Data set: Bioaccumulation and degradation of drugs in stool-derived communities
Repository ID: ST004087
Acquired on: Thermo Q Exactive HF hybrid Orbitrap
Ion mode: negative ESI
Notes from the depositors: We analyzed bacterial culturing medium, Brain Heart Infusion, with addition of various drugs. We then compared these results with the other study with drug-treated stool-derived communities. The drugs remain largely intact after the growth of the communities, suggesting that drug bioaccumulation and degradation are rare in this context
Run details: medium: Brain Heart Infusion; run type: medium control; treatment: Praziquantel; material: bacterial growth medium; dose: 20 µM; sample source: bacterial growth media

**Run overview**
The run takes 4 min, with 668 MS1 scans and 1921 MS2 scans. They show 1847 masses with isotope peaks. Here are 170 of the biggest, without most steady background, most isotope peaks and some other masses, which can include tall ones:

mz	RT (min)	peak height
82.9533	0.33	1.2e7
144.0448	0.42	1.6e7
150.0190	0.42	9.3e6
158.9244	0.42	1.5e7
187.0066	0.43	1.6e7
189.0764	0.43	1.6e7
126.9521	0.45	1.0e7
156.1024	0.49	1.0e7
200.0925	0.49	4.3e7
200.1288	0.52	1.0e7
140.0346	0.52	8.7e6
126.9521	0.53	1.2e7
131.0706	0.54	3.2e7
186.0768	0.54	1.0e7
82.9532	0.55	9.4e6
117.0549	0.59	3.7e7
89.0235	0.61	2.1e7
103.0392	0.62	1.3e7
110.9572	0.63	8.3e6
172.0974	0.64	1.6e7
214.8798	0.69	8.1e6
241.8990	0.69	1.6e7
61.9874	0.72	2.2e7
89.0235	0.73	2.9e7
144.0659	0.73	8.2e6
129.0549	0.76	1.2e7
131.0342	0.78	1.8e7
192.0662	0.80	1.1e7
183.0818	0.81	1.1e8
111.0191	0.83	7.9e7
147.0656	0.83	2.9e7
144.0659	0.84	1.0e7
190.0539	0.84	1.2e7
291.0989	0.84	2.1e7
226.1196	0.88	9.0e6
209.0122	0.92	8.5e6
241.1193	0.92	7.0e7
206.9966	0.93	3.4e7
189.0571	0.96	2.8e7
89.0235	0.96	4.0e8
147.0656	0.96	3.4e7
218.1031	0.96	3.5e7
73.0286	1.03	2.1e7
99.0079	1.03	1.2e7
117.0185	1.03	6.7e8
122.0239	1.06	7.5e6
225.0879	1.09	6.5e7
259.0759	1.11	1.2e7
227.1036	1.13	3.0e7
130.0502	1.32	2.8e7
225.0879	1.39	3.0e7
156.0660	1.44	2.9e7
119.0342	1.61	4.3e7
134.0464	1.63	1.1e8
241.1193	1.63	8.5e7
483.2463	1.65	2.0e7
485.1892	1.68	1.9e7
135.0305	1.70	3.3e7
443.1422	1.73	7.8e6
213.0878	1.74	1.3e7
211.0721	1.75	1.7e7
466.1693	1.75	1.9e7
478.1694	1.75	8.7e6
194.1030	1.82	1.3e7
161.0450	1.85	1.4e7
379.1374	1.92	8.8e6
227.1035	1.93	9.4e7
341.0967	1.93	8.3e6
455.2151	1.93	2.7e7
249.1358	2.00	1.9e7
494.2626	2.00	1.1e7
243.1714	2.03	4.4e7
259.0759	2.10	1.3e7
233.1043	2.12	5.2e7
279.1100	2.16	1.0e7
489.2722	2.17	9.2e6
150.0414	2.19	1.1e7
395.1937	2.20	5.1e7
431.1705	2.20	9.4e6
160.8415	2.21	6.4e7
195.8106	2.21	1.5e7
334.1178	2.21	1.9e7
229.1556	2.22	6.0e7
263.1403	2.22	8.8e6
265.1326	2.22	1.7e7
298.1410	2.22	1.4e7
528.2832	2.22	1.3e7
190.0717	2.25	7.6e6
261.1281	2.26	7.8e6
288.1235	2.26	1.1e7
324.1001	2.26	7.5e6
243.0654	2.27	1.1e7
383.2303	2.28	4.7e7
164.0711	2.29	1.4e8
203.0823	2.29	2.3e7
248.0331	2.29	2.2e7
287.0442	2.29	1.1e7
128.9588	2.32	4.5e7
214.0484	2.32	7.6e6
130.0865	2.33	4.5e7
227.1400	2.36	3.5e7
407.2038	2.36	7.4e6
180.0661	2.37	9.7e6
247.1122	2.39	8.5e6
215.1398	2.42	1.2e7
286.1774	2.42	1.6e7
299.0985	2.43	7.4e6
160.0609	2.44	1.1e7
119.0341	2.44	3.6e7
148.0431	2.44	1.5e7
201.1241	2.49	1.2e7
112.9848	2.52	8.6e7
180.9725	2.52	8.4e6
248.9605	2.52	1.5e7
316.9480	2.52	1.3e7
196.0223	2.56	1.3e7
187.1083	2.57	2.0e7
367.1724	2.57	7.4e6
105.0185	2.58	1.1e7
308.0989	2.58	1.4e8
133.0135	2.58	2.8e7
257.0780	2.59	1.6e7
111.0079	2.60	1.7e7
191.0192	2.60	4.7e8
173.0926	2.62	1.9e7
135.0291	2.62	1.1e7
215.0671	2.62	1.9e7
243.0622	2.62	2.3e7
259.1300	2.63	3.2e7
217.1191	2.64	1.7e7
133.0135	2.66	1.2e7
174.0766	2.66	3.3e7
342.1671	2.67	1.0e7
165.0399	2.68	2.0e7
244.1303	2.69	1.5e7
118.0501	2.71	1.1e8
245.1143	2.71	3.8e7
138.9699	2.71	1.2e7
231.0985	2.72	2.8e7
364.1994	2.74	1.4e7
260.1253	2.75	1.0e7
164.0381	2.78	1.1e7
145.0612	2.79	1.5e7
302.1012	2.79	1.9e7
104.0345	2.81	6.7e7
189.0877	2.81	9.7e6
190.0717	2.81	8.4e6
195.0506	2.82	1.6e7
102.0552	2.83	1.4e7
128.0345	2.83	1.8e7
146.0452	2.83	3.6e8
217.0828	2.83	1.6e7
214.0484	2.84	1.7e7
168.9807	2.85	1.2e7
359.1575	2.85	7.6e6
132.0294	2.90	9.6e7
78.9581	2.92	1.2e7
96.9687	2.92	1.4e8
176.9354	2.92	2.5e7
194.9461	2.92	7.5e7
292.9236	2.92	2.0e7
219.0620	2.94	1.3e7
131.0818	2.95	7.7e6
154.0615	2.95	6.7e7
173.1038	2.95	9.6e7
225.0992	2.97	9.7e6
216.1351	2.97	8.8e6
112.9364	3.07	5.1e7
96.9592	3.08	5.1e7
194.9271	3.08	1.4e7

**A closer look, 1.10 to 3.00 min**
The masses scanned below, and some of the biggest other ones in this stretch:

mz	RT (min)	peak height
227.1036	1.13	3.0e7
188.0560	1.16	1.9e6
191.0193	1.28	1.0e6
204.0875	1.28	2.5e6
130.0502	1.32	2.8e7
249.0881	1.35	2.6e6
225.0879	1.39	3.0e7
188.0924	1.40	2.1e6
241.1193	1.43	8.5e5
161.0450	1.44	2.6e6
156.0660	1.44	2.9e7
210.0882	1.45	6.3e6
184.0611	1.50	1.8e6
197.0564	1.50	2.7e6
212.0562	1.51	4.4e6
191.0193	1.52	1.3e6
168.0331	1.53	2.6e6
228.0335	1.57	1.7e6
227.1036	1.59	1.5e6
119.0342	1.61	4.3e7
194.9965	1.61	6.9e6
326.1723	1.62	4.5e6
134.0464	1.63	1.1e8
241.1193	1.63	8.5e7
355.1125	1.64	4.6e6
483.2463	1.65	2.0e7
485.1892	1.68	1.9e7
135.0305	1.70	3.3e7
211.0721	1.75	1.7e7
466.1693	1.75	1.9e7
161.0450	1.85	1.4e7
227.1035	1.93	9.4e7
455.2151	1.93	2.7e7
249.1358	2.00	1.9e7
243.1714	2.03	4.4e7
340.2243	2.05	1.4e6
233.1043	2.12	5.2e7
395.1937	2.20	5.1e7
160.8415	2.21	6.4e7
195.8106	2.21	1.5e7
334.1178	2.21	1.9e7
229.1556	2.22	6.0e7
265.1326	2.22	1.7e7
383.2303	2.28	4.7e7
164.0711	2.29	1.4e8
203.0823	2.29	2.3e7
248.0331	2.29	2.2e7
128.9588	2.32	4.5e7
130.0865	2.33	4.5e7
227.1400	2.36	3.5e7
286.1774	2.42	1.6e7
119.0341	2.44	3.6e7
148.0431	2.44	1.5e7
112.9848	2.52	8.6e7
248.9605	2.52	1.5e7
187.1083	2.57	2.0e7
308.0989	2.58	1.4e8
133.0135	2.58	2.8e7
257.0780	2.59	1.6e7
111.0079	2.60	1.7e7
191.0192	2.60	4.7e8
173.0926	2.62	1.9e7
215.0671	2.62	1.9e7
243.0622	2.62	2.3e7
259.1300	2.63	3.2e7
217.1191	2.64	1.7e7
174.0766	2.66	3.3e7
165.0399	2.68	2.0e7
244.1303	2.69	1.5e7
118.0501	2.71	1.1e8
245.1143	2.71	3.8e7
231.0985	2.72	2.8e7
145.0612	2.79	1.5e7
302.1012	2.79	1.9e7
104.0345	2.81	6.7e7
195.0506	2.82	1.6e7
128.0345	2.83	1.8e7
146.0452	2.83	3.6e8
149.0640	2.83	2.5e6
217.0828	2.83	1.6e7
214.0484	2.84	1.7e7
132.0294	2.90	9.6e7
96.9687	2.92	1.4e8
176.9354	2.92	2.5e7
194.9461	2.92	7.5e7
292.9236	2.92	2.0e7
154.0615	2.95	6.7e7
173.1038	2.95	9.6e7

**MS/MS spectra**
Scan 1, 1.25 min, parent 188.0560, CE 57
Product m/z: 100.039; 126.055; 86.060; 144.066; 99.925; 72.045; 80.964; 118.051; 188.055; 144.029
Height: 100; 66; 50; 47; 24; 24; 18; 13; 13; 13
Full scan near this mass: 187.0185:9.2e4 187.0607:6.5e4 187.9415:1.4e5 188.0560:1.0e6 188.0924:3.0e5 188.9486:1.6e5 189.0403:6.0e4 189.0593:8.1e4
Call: Composition C7H10NO5-; not identified further. Estimated probability 1.00. Class: Carboxylic acids and derivatives.
Fragment ions: 72.045: C3H6NO- | 86.060: C4H8NO- | 100.039: C4H6NO2- loss of C3H4O3 | 118.051: C4H8NO3- loss of C3H2O2 | 126.055: C6H8NO2- loss of CH2O3 | 144.029: C5H6NO4- loss of C2H4O | 144.066: C6H10NO3- loss of CO2 | 188.055: precursor

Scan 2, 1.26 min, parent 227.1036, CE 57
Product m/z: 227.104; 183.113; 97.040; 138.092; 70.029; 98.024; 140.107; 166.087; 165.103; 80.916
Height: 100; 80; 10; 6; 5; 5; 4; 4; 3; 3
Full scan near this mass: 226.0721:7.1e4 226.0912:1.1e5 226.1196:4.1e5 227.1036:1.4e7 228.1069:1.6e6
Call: Composition C10H15N2O4-; not identified further. Estimated probability 1.00. Class: Carboxylic acids and derivatives. Possibly formed in the source.
Fragment ions: 70.029: C3H4NO- | 97.040: C4H5N2O- | 98.024: C4H4NO2- | 138.092: C8H12NO- loss of C2H3NO3 | 140.107: C8H14NO- loss of C2HNO3 | 165.103: C9H13N2O- loss of CH2O3 | 166.087: C9H12NO2- loss of CH3NO2 | 183.113: C9H15N2O2- loss of CO2 | 227.104: precursor

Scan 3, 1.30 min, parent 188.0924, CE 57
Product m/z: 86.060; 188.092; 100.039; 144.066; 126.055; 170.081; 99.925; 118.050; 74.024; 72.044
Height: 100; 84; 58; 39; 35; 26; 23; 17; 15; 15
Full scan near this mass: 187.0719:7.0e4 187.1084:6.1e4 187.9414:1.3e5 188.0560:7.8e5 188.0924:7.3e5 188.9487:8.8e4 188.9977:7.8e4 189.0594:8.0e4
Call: Likely formula C8H15NO4 ([M-H]-, ion C8H14NO4-). Estimated probability 0.94.
Fragment ions: 72.044: C3H6NO- | 74.024: C2H4NO2- | 86.060: C4H8NO- | 100.039: C4H6NO2- loss of C4H8O2 | 118.050: C4H8NO3- loss of C4H6O | 126.055: C6H8NO2- loss of C2H6O2 | 144.066: C6H10NO3- loss of C2H4O | 170.081: C8H12NO3- loss of H2O | 188.092: precursor
Candidates for C8H15NO4 [M-H]-, with the chance of each: 2 -(Butylamido)-4-hydroxybutanoic acid, CCCC(=O)NC(CCO)C(=O)O: 0.19 | 4-hydroxy-2-(2-methylpropanoylamino)butanoic acid, CC(C)C(=O)NC(CCO)C(=O)O (in silico): 0.03 | something else: 0.78

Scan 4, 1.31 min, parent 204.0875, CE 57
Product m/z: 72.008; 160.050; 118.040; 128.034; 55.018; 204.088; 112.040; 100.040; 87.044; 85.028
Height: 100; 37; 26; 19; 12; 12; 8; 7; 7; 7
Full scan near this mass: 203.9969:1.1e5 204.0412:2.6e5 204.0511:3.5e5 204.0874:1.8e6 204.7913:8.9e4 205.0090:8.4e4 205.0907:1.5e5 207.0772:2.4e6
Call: Composition C8H14NO5-; not identified further. Estimated probability 0.97. Class: Carboxylic acids and derivatives.
Fragment ions: 55.018: C3H3O- | 72.008: C2H2NO2- | 85.028: C4H5O2- | 87.044: C4H7O2- | 100.040: C4H6NO2- | 112.040: C5H6NO2- loss of C3H8O3 | 128.034: C5H6NO3- loss of C3H8O2 | 204.088: precursor

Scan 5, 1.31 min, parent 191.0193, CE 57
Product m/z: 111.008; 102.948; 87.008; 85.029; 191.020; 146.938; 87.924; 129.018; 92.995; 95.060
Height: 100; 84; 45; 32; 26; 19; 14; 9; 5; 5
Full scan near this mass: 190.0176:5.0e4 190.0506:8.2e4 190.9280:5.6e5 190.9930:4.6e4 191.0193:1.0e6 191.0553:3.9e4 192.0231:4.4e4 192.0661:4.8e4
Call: Level 2: Citric acid | C6H8O7 | [M-H]- | O=C(O)CC(O)(CC(=O)O)C(=O)O. (Carboxylic acids and derivatives).
Fragment ions: 85.029: C4H5O2- | 87.008: C3H3O3- | 111.008: C5H3O3- loss of CH4O4 | 129.018: C5H5O4- loss of CH2O3 | 191.020: precursor

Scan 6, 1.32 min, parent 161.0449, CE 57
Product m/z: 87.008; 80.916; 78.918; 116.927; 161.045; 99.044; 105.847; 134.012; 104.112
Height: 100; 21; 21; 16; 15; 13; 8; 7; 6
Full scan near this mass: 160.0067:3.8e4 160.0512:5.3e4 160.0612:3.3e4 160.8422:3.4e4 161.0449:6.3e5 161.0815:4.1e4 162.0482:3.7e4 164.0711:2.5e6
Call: Composition C6H9O5-; not identified further. Estimated probability 1.00.
Fragment ions: 87.008: C3H3O3- loss of C3H6O2 | 99.044: C5H7O2- loss of CH2O3 | 161.045: precursor

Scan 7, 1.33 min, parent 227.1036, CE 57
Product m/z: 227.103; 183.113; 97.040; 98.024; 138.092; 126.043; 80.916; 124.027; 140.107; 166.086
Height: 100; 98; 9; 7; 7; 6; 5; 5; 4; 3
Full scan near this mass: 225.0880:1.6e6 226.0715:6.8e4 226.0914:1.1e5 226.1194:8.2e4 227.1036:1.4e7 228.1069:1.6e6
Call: Composition C10H15N2O4-; not identified further. Estimated probability 1.00. Class: Carboxylic acids and derivatives. Possibly formed in the source.
Fragment ions: 97.040: C4H5N2O- | 98.024: C4H4NO2- | 138.092: C8H12NO- loss of C2H3NO3 | 140.107: C8H14NO- loss of C2HNO3 | 183.113: C9H15N2O2- loss of CO2 | 227.103: precursor

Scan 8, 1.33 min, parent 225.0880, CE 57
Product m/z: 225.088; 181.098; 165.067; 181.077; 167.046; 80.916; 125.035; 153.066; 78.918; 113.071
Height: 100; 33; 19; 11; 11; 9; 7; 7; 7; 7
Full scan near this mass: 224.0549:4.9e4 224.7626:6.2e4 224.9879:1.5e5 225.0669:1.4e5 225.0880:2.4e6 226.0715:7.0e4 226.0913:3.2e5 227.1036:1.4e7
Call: Composition C10H13N2O4-; not identified further. Estimated probability 1.00. Class: Carboxylic acids and derivatives.
Fragment ions: 113.071: C5H9N2O- | 125.035: C5H5N2O2- | 153.066: C7H9N2O2- loss of C3H4O2 | 165.067: C8H9N2O2- loss of C2H4O2 | 167.046: C7H7N2O3- loss of C3H6O | 181.098: C9H13N2O2- loss of CO2 | 225.088: precursor

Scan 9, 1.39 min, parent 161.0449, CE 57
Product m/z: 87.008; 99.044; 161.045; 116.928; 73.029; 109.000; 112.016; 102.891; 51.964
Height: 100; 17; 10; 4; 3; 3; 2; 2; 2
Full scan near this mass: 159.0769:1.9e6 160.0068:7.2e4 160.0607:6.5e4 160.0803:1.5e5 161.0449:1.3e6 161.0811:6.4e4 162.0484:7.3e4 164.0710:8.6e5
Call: Composition C6H9O5-; not identified further. Estimated probability 1.00.
Fragment ions: 87.008: C3H3O3- loss of C3H6O2 | 99.044: C5H7O2- loss of CH2O3 | 161.045: precursor

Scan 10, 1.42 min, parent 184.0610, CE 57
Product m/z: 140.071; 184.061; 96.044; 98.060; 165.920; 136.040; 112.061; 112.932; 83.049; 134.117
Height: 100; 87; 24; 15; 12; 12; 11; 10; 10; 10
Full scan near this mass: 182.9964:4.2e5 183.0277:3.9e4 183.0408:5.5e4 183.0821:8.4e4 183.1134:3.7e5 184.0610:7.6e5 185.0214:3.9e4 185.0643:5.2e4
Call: Likely formula C8H11NO4 ([M-H]-, ion C8H10NO4-). Estimated probability 0.80.
Fragment ions: 83.049: C5H7O- | 96.044: C5H6NO- loss of C3H4O3 | 98.060: C5H8NO- loss of C3H2O3 | 136.040: C7H6NO2- loss of CH4O2 | 140.071: C7H10NO2- loss of CO2 | 184.061: precursor
Candidates for C8H11NO4 [M-H]-, with the chance of each: 2-[[5-(hydroxymethyl)furan-2-yl]methylamino]acetic acid, O=C(O)CNCc1ccc(CO)o1: 0.13 | Eglumegad, NC1(C(=O)O)CCC2C(C(=O)O)C21: 0.06 | something else: 0.81

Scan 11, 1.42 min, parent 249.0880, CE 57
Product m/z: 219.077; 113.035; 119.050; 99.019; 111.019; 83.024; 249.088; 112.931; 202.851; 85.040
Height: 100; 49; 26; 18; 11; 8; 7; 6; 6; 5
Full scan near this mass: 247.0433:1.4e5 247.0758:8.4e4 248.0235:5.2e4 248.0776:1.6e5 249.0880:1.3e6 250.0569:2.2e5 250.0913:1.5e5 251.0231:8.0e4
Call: Composition C12H13N2O4-; not identified further. Estimated probability 0.99. Class: Carboxylic acids and derivatives.
Fragment ions: 83.024: C3H3N2O- | 85.040: C3H5N2O- | 99.019: C3H3N2O2- | 111.019: C4H3N2O2- | 113.035: C4H5N2O2- | 119.050: C8H7O- | 219.077: C11H11N2O3- loss of CH2O | 249.088: precursor

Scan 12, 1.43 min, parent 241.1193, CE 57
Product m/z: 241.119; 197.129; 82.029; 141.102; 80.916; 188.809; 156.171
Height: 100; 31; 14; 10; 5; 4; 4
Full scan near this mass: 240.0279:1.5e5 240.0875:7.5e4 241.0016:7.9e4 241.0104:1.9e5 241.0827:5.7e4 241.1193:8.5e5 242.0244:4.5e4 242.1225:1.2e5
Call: Likely formula C11H18N2O4 ([M-H]-, ion C11H17N2O4-). Estimated probability 0.99. Class: Carboxylic acids and derivatives.
Fragment ions: 82.029: C4H4NO- | 141.102: C7H13N2O- | 197.129: C10H17N2O2- loss of CO2 | 241.119: precursor
Candidates for C11H18N2O4 [M-H]-, with the chance of each: Pyroglutamylleucine, CC(C)CC(NC(=O)C1CCC(=O)N1)C(=O)O: 0.29 | PyroglutamylIsoleucine, CCC(C)C(NC(=O)C1CCC(=O)N1)C(=O)O: 0.11 | something else: 0.60

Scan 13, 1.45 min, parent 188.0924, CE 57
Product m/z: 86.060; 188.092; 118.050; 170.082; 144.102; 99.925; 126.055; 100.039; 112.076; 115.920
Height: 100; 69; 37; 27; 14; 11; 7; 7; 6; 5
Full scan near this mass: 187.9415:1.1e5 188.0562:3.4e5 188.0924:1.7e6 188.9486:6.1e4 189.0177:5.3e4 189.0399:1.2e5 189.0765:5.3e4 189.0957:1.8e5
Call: Likely formula C8H15NO4 ([M-H]-, ion C8H14NO4-). Estimated probability 0.99.
Fragment ions: 86.060: C4H8NO- | 100.039: C4H6NO2- loss of C4H8O2 | 112.076: C6H10NO- loss of C2H4O3 | 118.050: C4H8NO3- loss of C4H6O | 126.055: C6H8NO2- loss of C2H6O2 | 144.102: C7H14NO2- loss of CO2 | 170.082: C8H12NO3- loss of H2O | 188.092: precursor
Candidates for C8H15NO4 [M-H]-, with the chance of each: 2 -(Butylamido)-4-hydroxybutanoic acid, CCCC(=O)NC(CCO)C(=O)O: 0.20 | 4-hydroxy-2-(2-methylpropanoylamino)butanoic acid, CC(C)C(=O)NC(CCO)C(=O)O (in silico): 0.03 | something else: 0.77

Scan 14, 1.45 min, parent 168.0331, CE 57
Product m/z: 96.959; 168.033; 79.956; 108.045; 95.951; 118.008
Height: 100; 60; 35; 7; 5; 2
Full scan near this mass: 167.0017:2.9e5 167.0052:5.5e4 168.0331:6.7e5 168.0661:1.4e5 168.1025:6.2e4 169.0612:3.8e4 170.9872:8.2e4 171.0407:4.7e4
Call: Likely formula C4H11NO4S ([M-H]-, ion C4H10NO4S-). Estimated probability 1.00. Class: Organic sulfuric acids and derivatives.
Fragment ions: 96.959: HO4S- loss of C4H9N | 168.033: precursor
Candidates for C4H11NO4S [M-H]-, with the chance of each: [2-(dimethylamino)ethoxy]sulfonic acid, CN(C)CCOS(=O)(=O)O: 0.18 | 2-(ethylamino)ethyl hydrogen sulfate, CCNCCOS(=O)(=O)O: 0.07 | (2-amino-2-methylpropyl) hydrogen sulfate, CC(C)(N)COS(=O)(=O)O: 0.03 | something else: 0.72

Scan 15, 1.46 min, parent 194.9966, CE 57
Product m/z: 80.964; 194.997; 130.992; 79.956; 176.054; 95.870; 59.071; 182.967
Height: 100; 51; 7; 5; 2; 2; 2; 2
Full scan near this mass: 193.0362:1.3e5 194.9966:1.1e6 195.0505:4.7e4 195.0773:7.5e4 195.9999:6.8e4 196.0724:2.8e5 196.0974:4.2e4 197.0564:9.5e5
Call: Likely formula C5H8O6S ([M-H]-, ion C5H7O6S-). Estimated probability 0.99.
Fragment ions: 80.964: HO3S- | 194.997: precursor
Candidates for C5H8O6S [M-H]-, with the chance of each: O=C(O)C(=O)CCCS(=O)(=O)O (in silico): 0.07 | 2-oxo-4-sulfopentanoic acid, CC(CC(=O)C(=O)O)S(=O)(=O)O: 0.05 | COC(=O)C(=O)CCS(=O)(=O)O (in silico): 0.03 | something else: 0.85

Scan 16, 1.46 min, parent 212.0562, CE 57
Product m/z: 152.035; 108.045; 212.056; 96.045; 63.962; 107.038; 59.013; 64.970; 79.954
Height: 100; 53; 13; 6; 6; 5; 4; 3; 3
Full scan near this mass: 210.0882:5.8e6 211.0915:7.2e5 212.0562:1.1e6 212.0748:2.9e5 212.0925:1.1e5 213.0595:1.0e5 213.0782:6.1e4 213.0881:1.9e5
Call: Composition C9H10NO5-; not identified further. Estimated probability 0.99.
Fragment ions: 96.045: C5H6NO- | 108.045: C6H6NO- | 152.035: C7H6NO3- loss of C2H4O2 | 212.056: precursor

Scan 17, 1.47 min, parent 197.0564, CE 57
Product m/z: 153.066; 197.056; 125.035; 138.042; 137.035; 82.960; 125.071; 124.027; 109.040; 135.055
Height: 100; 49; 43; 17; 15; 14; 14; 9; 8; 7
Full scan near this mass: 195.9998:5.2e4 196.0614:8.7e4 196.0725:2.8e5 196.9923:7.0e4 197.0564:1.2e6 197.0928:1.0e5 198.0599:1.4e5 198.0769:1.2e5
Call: Composition C8H9N2O4-; not identified further. Estimated probability 1.00.
Fragment ions: 109.040: C5H5N2O- loss of C3H4O3 | 125.035: C5H5N2O2- loss of C3H4O2 | 125.071: C6H9N2O- loss of C2O3 | 135.055: C7H7N2O- loss of CH2O3 | 137.035: C6H5N2O2- loss of C2H4O2 | 153.066: C7H9N2O2- loss of CO2 | 197.056: precursor

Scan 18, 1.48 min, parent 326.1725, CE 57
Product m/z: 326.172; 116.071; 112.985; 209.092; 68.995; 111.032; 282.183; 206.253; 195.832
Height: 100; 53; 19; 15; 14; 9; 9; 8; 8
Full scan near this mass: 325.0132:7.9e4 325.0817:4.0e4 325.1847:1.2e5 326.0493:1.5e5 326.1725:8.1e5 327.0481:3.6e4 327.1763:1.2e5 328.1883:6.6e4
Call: Composition C15H24N3O5-; not identified further. Estimated probability 0.98.
Fragment ions: 116.071: C5H10NO2- | 209.092: C10H13N2O3- | 326.172: precursor

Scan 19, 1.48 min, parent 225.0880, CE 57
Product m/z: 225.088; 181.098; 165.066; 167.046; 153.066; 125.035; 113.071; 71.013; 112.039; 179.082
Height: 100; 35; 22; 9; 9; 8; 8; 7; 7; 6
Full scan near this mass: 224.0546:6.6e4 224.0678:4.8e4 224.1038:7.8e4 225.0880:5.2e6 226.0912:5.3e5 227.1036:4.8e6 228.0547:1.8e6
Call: Composition C10H13N2O4-; not identified further. Estimated probability 1.00. Class: Carboxylic acids and derivatives.
Fragment ions: 71.013: C3H3O2- | 112.039: C5H6NO2- | 113.071: C5H9N2O- | 125.035: C5H5N2O2- | 153.066: C7H9N2O2- loss of C3H4O2 | 165.066: C8H9N2O2- loss of C2H4O2 | 167.046: C7H7N2O3- loss of C3H6O | 179.082: C9H11N2O2- loss of CH2O2 | 181.098: C9H13N2O2- loss of CO2 | 225.088: precursor

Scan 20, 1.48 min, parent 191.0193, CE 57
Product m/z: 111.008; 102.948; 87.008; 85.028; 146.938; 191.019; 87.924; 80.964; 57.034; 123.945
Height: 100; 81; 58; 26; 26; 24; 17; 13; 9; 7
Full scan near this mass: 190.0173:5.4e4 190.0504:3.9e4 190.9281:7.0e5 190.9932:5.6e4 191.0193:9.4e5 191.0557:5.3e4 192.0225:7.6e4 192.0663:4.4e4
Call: C6H8O7, seen as [M-H]-; assigned to Citric acid, O=C(O)CC(O)(CC(=O)O)C(=O)O. Estimated probability 0.93. Class: Carboxylic acids and derivatives.
Fragment ions: 57.034: C3H5O- | 85.028: C4H5O2- | 87.008: C3H3O3- | 111.008: C5H3O3- loss of CH4O4 | 191.019: precursor
Candidates for C6H8O7 [M-H]-, with the chance of each: Citric acid, O=C(O)CC(O)(CC(=O)O)C(=O)O: 0.93 | something else: 0.07

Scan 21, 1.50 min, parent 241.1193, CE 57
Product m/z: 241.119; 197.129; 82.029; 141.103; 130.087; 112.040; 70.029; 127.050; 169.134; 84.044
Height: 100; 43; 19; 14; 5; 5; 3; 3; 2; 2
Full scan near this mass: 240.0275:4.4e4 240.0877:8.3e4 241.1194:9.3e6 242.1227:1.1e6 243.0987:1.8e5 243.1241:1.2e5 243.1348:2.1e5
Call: Composition C11H17N2O4-; not identified further. Estimated probability 1.00. Class: Carboxylic acids and derivatives.
Fragment ions: 70.029: C3H4NO- | 82.029: C4H4NO- | 84.044: C4H6NO- | 112.040: C5H6NO2- | 127.050: C5H7N2O2- | 130.087: C6H12NO2- | 141.103: C7H13N2O- | 169.134: C9H17N2O- loss of C2O3 | 197.129: C10H17N2O2- loss of CO2 | 241.119: precursor

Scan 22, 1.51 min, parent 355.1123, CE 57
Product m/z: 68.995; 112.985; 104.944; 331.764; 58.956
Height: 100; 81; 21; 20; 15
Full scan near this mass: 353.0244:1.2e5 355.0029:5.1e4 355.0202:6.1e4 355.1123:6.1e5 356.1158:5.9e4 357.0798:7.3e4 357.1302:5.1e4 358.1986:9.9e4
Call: Elutes with scan 21, and together they fit one molecule, C11H18N2O4, as [M-H]- there and [M+CF3COO]- here. That would make the ion C13H18F3N2O6-.
Fragment ions: 68.995: CF3- | 112.985: C2F3O2-

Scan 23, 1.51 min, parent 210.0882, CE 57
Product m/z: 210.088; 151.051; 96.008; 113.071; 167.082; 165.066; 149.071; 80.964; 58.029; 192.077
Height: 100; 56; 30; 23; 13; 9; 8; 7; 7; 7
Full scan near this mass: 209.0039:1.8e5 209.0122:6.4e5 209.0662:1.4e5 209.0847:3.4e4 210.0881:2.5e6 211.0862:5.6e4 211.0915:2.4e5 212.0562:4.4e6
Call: Composition C9H12N3O3-; not identified further. Estimated probability 0.93. Class: Carboxylic acids and derivatives.
Fragment ions: 58.029: C2H4NO- | 96.008: C4H2NO2- | 113.071: C5H9N2O- loss of C4H3NO2 | 149.071: C8H9N2O- loss of CH3NO2 | 151.051: C7H7N2O2- loss of C2H5NO | 165.066: C8H9N2O2- loss of CH3NO | 167.082: C8H11N2O2- loss of HNCO | 192.077: C9H10N3O2- loss of H2O | 210.088: precursor

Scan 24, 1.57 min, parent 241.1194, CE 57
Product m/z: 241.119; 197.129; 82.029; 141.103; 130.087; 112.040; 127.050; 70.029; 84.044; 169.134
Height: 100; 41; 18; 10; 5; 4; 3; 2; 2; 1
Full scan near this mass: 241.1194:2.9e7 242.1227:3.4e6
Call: Elutes with scan 22, and together they fit one molecule, C11H18N2O4, as [M+CF3COO]- there and [M-H]- here. That would make the ion C11H17N2O4-.
Fragment ions: 70.029: C3H4NO- | 82.029: C4H4NO- | 84.044: C4H6NO- | 112.040: C5H6NO2- | 127.050: C5H7N2O2- | 130.087: C6H12NO2- | 141.103: C7H13N2O- | 197.129: C10H17N2O2- loss of CO2 | 241.119: precursor
Candidates for C11H18N2O4 [M-H]-, with the chance of each: Pyroglutamylleucine, CC(C)CC(NC(=O)C1CCC(=O)N1)C(=O)O: 0.41 | PyroglutamylIsoleucine, CCC(C)C(NC(=O)C1CCC(=O)N1)C(=O)O: 0.28 | 2-[(5-oxopyrrolidine-2-carbonyl)amino]hexanoic acid, CCCCC(NC(=O)C1CCC(=O)N1)C(=O)O: 0.05 | something else: 0.26

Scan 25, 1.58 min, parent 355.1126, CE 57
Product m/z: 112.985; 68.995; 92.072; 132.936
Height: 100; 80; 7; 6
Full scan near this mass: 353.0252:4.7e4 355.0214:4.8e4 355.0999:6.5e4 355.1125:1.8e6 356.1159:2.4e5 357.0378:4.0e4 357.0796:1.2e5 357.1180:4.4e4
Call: Comes out with scan 21, and together they fit one molecule, C11H18N2O4, as [M-H]- there and [M+CF3COO]- here. So this ion is probably C13H18F3N2O6-.
Fragment ions: 68.995: CF3- | 92.072: C3H10NO2- | 112.985: C2F3O2-

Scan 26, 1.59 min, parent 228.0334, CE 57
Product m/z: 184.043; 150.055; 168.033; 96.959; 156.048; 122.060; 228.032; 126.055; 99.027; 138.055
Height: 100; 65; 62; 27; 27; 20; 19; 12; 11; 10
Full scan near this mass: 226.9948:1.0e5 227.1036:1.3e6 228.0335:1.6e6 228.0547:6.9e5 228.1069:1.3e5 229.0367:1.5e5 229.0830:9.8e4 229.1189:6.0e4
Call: Likely formula C9H11NO4S ([M-H]-, ion C9H10NO4S-). Estimated probability 0.74.
Fragment ions: 96.959: HO4S- | 99.027: C5H7S- | 122.060: C7H8NO- | 126.055: C6H8NO2- | 138.055: C7H8NO2- loss of C2H2O2S | 150.055: C8H8NO2- loss of CH2O2S | 156.048: C7H10NOS- loss of C2O3 | 184.043: C8H10NO2S- loss of CO2 | 228.032: precursor

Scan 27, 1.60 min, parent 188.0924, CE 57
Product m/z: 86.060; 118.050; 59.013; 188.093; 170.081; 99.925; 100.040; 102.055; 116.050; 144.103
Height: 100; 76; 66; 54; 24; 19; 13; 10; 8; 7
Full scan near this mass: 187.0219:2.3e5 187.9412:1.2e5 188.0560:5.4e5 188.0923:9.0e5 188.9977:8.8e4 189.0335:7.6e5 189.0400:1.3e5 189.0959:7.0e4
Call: Likely formula C8H15NO4 ([M-H]-, ion C8H14NO4-). Estimated probability 0.98.
Fragment ions: 59.013: C2H3O2- | 86.060: C4H8NO- | 100.040: C4H6NO2- loss of C4H8O2 | 102.055: C4H8NO2- loss of C4H6O2 | 116.050: C8H6N- | 118.050: C4H8NO3- loss of C4H6O | 144.103: C7H14NO2- loss of CO2 | 170.081: C8H12NO3- loss of H2O | 188.093: precursor
Candidates for C8H15NO4 [M-H]-, with the chance of each: 2 -(Butylamido)-4-hydroxybutanoic acid, CCCC(=O)NC(CCO)C(=O)O: 0.29 | something else: 0.71

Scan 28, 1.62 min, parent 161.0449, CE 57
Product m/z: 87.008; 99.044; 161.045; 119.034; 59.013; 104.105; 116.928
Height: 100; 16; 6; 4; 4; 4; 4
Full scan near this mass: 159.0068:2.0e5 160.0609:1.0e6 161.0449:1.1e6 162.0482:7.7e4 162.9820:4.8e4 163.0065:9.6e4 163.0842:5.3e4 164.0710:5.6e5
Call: Composition C6H9O5-; not identified further. Estimated probability 1.00.
Fragment ions: 59.013: C2H3O2- | 87.008: C3H3O3- loss of C3H6O2 | 99.044: C5H7O2- loss of CH2O3 | 119.034: C4H7O4- loss of C2H2O | 161.045: precursor

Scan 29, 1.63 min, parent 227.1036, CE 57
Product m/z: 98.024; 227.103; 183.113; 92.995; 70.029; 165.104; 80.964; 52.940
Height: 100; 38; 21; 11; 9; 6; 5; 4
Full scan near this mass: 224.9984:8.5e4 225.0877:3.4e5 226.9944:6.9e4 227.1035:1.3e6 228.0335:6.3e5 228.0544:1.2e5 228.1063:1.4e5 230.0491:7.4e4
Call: Likely formula C10H16N2O4 ([M-H]-, ion C10H15N2O4-). Estimated probability 0.98.
Fragment ions: 70.029: C3H4NO- | 98.024: C4H4NO2- | 165.104: C9H13N2O- loss of CH2O3 | 183.113: C9H15N2O2- loss of CO2 | 227.103: precursor

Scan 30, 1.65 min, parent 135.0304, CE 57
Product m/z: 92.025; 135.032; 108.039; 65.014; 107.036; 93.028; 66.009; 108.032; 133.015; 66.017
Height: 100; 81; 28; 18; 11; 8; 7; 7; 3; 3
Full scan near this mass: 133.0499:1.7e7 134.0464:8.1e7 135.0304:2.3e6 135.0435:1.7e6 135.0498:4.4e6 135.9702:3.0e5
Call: Composition C5H3N4O-; not identified further. Estimated probability 1.00. Class: Imidazopyrimidines.
Fragment ions: 65.014: C3HN2- loss of C2H2N2O | 92.025: C4H2N3- loss of HNCO | 107.036: C4H3N4- loss of CO | 135.032: precursor

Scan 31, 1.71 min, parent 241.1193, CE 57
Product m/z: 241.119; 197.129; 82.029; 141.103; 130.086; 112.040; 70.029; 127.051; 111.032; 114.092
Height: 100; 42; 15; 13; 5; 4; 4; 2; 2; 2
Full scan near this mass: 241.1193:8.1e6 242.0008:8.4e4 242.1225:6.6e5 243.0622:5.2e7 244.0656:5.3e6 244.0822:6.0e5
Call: This mass peaks at the same time as that of scan 22, and the two masses fit one molecule, C11H18N2O4, as [M+CF3COO]- there and [M-H]- here. The ion is then C11H17N2O4-.
Fragment ions: 70.029: C3H4NO- | 82.029: C4H4NO- | 112.040: C5H6NO2- | 114.092: C6H12NO- | 127.051: C5H7N2O2- | 130.086: C6H12NO2- | 141.103: C7H13N2O- | 197.129: C10H17N2O2- loss of CO2 | 241.119: precursor
Candidates for C11H18N2O4 [M-H]-, with the chance of each: Pyroglutamylleucine, CC(C)CC(NC(=O)C1CCC(=O)N1)C(=O)O: 0.41 | PyroglutamylIsoleucine, CCC(C)C(NC(=O)C1CCC(=O)N1)C(=O)O: 0.28 | 2-[(5-oxopyrrolidine-2-carbonyl)amino]hexanoic acid, CCCCC(NC(=O)C1CCC(=O)N1)C(=O)O: 0.05 | something else: 0.26

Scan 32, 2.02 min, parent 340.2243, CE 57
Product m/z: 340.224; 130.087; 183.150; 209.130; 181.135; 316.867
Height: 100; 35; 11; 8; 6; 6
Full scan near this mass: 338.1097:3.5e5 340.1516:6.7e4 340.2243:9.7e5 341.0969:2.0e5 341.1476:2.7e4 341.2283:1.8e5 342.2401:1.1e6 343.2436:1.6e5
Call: Composition C17H30N3O4-; not identified further. Estimated probability 1.00.
Fragment ions: 130.087: C6H12NO2- | 183.150: C10H19N2O- | 340.224: precursor

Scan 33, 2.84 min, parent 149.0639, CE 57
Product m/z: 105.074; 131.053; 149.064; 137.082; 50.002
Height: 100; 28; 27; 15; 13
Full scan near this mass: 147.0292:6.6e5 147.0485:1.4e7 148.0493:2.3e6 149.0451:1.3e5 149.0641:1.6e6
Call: Composition C6H13O2S-; not identified further. Estimated probability 0.92.
Fragment ions: 105.074: C5H13S- loss of CO2 | 131.053: C6H11OS- loss of H2O | 149.064: precursor

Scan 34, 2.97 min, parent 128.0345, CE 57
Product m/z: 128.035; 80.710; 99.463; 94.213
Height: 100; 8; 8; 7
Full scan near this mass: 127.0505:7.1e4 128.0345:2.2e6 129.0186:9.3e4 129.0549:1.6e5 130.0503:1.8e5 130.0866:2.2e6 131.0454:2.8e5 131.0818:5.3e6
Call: Composition C5H6NO3-; not identified further. This scan alone may not settle the call.

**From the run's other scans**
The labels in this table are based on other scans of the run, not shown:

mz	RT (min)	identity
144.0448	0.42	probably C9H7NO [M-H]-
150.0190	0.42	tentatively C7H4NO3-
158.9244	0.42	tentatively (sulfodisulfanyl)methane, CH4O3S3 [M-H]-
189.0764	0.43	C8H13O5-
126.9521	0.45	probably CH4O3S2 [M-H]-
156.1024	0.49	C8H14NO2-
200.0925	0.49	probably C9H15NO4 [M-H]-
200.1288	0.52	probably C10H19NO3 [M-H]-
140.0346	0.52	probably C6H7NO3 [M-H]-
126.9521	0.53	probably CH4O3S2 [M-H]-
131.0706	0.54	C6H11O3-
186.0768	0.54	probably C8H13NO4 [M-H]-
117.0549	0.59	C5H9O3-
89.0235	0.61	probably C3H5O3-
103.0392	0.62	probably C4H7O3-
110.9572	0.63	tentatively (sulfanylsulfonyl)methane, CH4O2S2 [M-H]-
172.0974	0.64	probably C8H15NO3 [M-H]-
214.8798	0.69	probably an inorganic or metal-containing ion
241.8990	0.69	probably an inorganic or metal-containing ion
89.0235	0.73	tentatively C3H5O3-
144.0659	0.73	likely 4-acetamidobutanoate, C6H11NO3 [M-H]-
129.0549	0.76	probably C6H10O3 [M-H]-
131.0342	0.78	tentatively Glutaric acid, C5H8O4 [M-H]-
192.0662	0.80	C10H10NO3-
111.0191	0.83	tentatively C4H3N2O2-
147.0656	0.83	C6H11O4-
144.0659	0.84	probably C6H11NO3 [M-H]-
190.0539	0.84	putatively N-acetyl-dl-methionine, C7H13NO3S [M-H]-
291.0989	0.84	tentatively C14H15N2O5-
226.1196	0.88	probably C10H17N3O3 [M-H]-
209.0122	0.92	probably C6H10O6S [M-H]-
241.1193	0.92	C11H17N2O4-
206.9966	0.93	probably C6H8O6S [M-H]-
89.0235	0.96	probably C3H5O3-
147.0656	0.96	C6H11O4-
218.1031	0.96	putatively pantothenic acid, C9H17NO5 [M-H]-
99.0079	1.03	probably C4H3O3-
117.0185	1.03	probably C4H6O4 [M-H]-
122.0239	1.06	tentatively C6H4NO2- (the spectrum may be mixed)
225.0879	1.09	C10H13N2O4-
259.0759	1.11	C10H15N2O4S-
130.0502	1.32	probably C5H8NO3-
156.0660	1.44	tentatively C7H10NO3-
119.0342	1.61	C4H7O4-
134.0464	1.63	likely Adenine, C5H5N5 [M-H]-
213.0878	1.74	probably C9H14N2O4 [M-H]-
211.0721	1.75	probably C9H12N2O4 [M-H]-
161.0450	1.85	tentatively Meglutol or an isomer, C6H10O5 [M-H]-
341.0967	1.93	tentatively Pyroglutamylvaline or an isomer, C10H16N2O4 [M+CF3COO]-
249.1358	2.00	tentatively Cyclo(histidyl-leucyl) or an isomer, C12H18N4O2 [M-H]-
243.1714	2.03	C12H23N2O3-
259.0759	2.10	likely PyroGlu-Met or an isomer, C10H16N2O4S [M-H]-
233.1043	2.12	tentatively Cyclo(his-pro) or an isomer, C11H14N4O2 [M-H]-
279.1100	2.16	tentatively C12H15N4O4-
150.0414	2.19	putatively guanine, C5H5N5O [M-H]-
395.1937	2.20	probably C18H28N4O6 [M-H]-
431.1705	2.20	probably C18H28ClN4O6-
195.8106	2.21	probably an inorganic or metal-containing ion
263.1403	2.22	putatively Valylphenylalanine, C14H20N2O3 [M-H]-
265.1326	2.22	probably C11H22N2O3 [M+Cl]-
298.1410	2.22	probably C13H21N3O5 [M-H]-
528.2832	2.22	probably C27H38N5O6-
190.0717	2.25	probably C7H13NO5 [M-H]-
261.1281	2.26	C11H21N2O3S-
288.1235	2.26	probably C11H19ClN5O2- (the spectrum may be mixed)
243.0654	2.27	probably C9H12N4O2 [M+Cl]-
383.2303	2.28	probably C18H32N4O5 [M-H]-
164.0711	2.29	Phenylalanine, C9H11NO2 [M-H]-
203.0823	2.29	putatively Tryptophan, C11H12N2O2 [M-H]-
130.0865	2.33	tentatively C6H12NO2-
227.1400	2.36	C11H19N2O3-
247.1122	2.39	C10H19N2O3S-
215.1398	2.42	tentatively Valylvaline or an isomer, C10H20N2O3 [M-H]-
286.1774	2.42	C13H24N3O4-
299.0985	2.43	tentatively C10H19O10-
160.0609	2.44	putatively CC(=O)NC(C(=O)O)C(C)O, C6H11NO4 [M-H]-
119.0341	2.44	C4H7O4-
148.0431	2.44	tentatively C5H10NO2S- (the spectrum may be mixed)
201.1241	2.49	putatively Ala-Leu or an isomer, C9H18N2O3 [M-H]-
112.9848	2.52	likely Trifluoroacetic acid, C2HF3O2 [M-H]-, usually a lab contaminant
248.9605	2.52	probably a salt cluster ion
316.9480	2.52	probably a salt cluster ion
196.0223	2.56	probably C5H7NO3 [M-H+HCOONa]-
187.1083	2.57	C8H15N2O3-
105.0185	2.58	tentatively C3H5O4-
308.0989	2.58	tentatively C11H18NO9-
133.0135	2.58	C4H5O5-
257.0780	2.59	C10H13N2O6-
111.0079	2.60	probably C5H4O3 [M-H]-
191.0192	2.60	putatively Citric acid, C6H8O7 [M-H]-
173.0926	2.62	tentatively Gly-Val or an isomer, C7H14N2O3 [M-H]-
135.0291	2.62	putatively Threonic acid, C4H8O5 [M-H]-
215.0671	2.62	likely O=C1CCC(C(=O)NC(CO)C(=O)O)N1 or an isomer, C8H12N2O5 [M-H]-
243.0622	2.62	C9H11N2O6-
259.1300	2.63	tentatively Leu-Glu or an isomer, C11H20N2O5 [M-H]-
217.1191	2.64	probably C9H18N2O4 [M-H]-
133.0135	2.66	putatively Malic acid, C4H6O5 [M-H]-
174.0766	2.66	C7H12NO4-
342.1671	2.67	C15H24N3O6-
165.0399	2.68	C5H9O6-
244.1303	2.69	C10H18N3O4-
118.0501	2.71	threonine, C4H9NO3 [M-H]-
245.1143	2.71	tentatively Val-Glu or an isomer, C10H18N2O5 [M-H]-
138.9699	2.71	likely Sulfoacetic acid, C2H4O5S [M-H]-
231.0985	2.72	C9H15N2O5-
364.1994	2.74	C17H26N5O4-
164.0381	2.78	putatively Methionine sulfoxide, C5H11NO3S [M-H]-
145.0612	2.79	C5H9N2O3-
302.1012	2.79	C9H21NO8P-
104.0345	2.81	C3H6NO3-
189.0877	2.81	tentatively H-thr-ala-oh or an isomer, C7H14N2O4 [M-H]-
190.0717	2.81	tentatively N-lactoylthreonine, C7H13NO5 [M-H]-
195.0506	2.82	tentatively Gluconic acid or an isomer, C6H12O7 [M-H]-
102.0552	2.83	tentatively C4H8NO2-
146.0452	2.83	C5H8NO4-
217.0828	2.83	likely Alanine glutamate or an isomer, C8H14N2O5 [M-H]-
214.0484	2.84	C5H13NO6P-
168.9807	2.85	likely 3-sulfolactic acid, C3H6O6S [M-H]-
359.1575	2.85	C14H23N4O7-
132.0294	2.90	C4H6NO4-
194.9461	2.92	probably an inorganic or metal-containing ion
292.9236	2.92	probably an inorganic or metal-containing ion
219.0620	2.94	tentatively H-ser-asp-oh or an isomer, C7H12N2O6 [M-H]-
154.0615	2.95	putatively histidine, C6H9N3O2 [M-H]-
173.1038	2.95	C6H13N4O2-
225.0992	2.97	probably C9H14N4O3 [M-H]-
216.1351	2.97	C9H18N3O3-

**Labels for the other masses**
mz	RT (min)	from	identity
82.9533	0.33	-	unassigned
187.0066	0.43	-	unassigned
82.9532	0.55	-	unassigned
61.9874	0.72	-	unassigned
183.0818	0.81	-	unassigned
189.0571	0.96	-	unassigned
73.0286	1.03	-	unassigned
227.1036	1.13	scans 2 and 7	C10H15N2O4-
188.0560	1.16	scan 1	C7H10NO5-
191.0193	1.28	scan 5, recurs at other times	putatively Citric acid, C6H8O7 [M-H]- (perhaps background, or a peak's tail)
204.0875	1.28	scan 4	C8H14NO5-
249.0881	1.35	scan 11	C12H13N2O4-
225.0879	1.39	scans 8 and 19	C10H13N2O4-
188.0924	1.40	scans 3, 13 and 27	probably C8H15NO4 [M-H]-
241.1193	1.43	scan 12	probably C11H18N2O4 [M-H]-
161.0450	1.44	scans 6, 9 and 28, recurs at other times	C6H9O5- (perhaps background, or a peak's tail)
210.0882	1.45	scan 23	C9H12N3O3-
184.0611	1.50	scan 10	probably C8H11NO4 [M-H]-
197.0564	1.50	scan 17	C8H9N2O4-
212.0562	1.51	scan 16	C9H10NO5-
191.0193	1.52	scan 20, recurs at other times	Citric acid, C6H8O7 [M-H]- (perhaps background, or a peak's tail)
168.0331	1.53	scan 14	probably C4H11NO4S [M-H]-
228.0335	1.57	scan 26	probably C9H11NO4S [M-H]-
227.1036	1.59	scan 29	probably C10H16N2O4 [M-H]-
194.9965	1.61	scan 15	probably C5H8O6S [M-H]-
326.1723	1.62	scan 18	C15H24N3O5-
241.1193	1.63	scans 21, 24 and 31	probably C11H18N2O4 [M-H]-
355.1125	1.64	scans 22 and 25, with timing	probably [M+CF3COO]- of the molecule that gives 241.1193 (C11H18N2O4)
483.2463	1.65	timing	probably [2M-H]- of the molecule that gives 241.1193 (C11H18N2O4)
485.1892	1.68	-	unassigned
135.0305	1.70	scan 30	C5H3N4O-
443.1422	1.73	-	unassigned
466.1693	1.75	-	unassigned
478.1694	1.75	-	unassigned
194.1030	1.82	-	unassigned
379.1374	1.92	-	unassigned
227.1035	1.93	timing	probably [M-H]- of the molecule that gives 341.0967 (tentatively Pyroglutamylvaline or an isomer)
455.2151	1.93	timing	probably [2M-H]- of the molecule that gives 341.0967 (tentatively Pyroglutamylvaline or an isomer)
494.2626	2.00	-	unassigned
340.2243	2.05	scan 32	C17H30N3O4-
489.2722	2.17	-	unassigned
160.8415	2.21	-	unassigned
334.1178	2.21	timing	probably [M+Cl]- of the molecule that gives 298.1410 (C13H21N3O5)
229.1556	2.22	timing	probably [M-H]- of the molecule that gives 265.1326 (C11H22N2O3)
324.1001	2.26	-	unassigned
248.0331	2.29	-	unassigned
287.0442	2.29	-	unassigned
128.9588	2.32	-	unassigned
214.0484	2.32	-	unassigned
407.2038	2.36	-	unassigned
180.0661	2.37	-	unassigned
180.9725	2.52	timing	probably [M-H+HCOONa]- of the molecule that gives 112.9848 (likely Trifluoroacetic acid), usually a lab contaminant
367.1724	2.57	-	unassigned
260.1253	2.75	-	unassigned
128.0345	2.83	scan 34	probably C5H6NO3-
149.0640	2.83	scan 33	C6H13O2S-
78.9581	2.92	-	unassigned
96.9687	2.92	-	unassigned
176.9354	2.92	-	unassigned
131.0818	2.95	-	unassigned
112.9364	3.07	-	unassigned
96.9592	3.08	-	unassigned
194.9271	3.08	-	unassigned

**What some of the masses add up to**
- At 1.63 min, 3 masses probably come from one molecule, C11H18N2O4: 241.1193 [M-H]-, 355.1125 [M+CF3COO]- and 483.2463 [2M-H]-.
- At 1.93 min, 3 masses probably come from one molecule, tentatively Pyroglutamylvaline or an isomer (C10H16N2O4): 341.0967 [M+CF3COO]-, 227.1035 [M-H]- and 455.2151 [2M-H]-.
- At 2.22 min, 2 masses probably come from one molecule, C11H22N2O3: 265.1326 [M+Cl]- and 229.1556 [M-H]-.
- At 2.22 min, 2 masses probably come from one molecule, C13H21N3O5: 298.1410 [M-H]- and 334.1178 [M+Cl]-.
- At 2.52 min, 2 masses probably come from one molecule, likely Trifluoroacetic acid (C2HF3O2), usually a lab contaminant: 112.9848 [M-H]- and 180.9725 [M-H+HCOONa]-.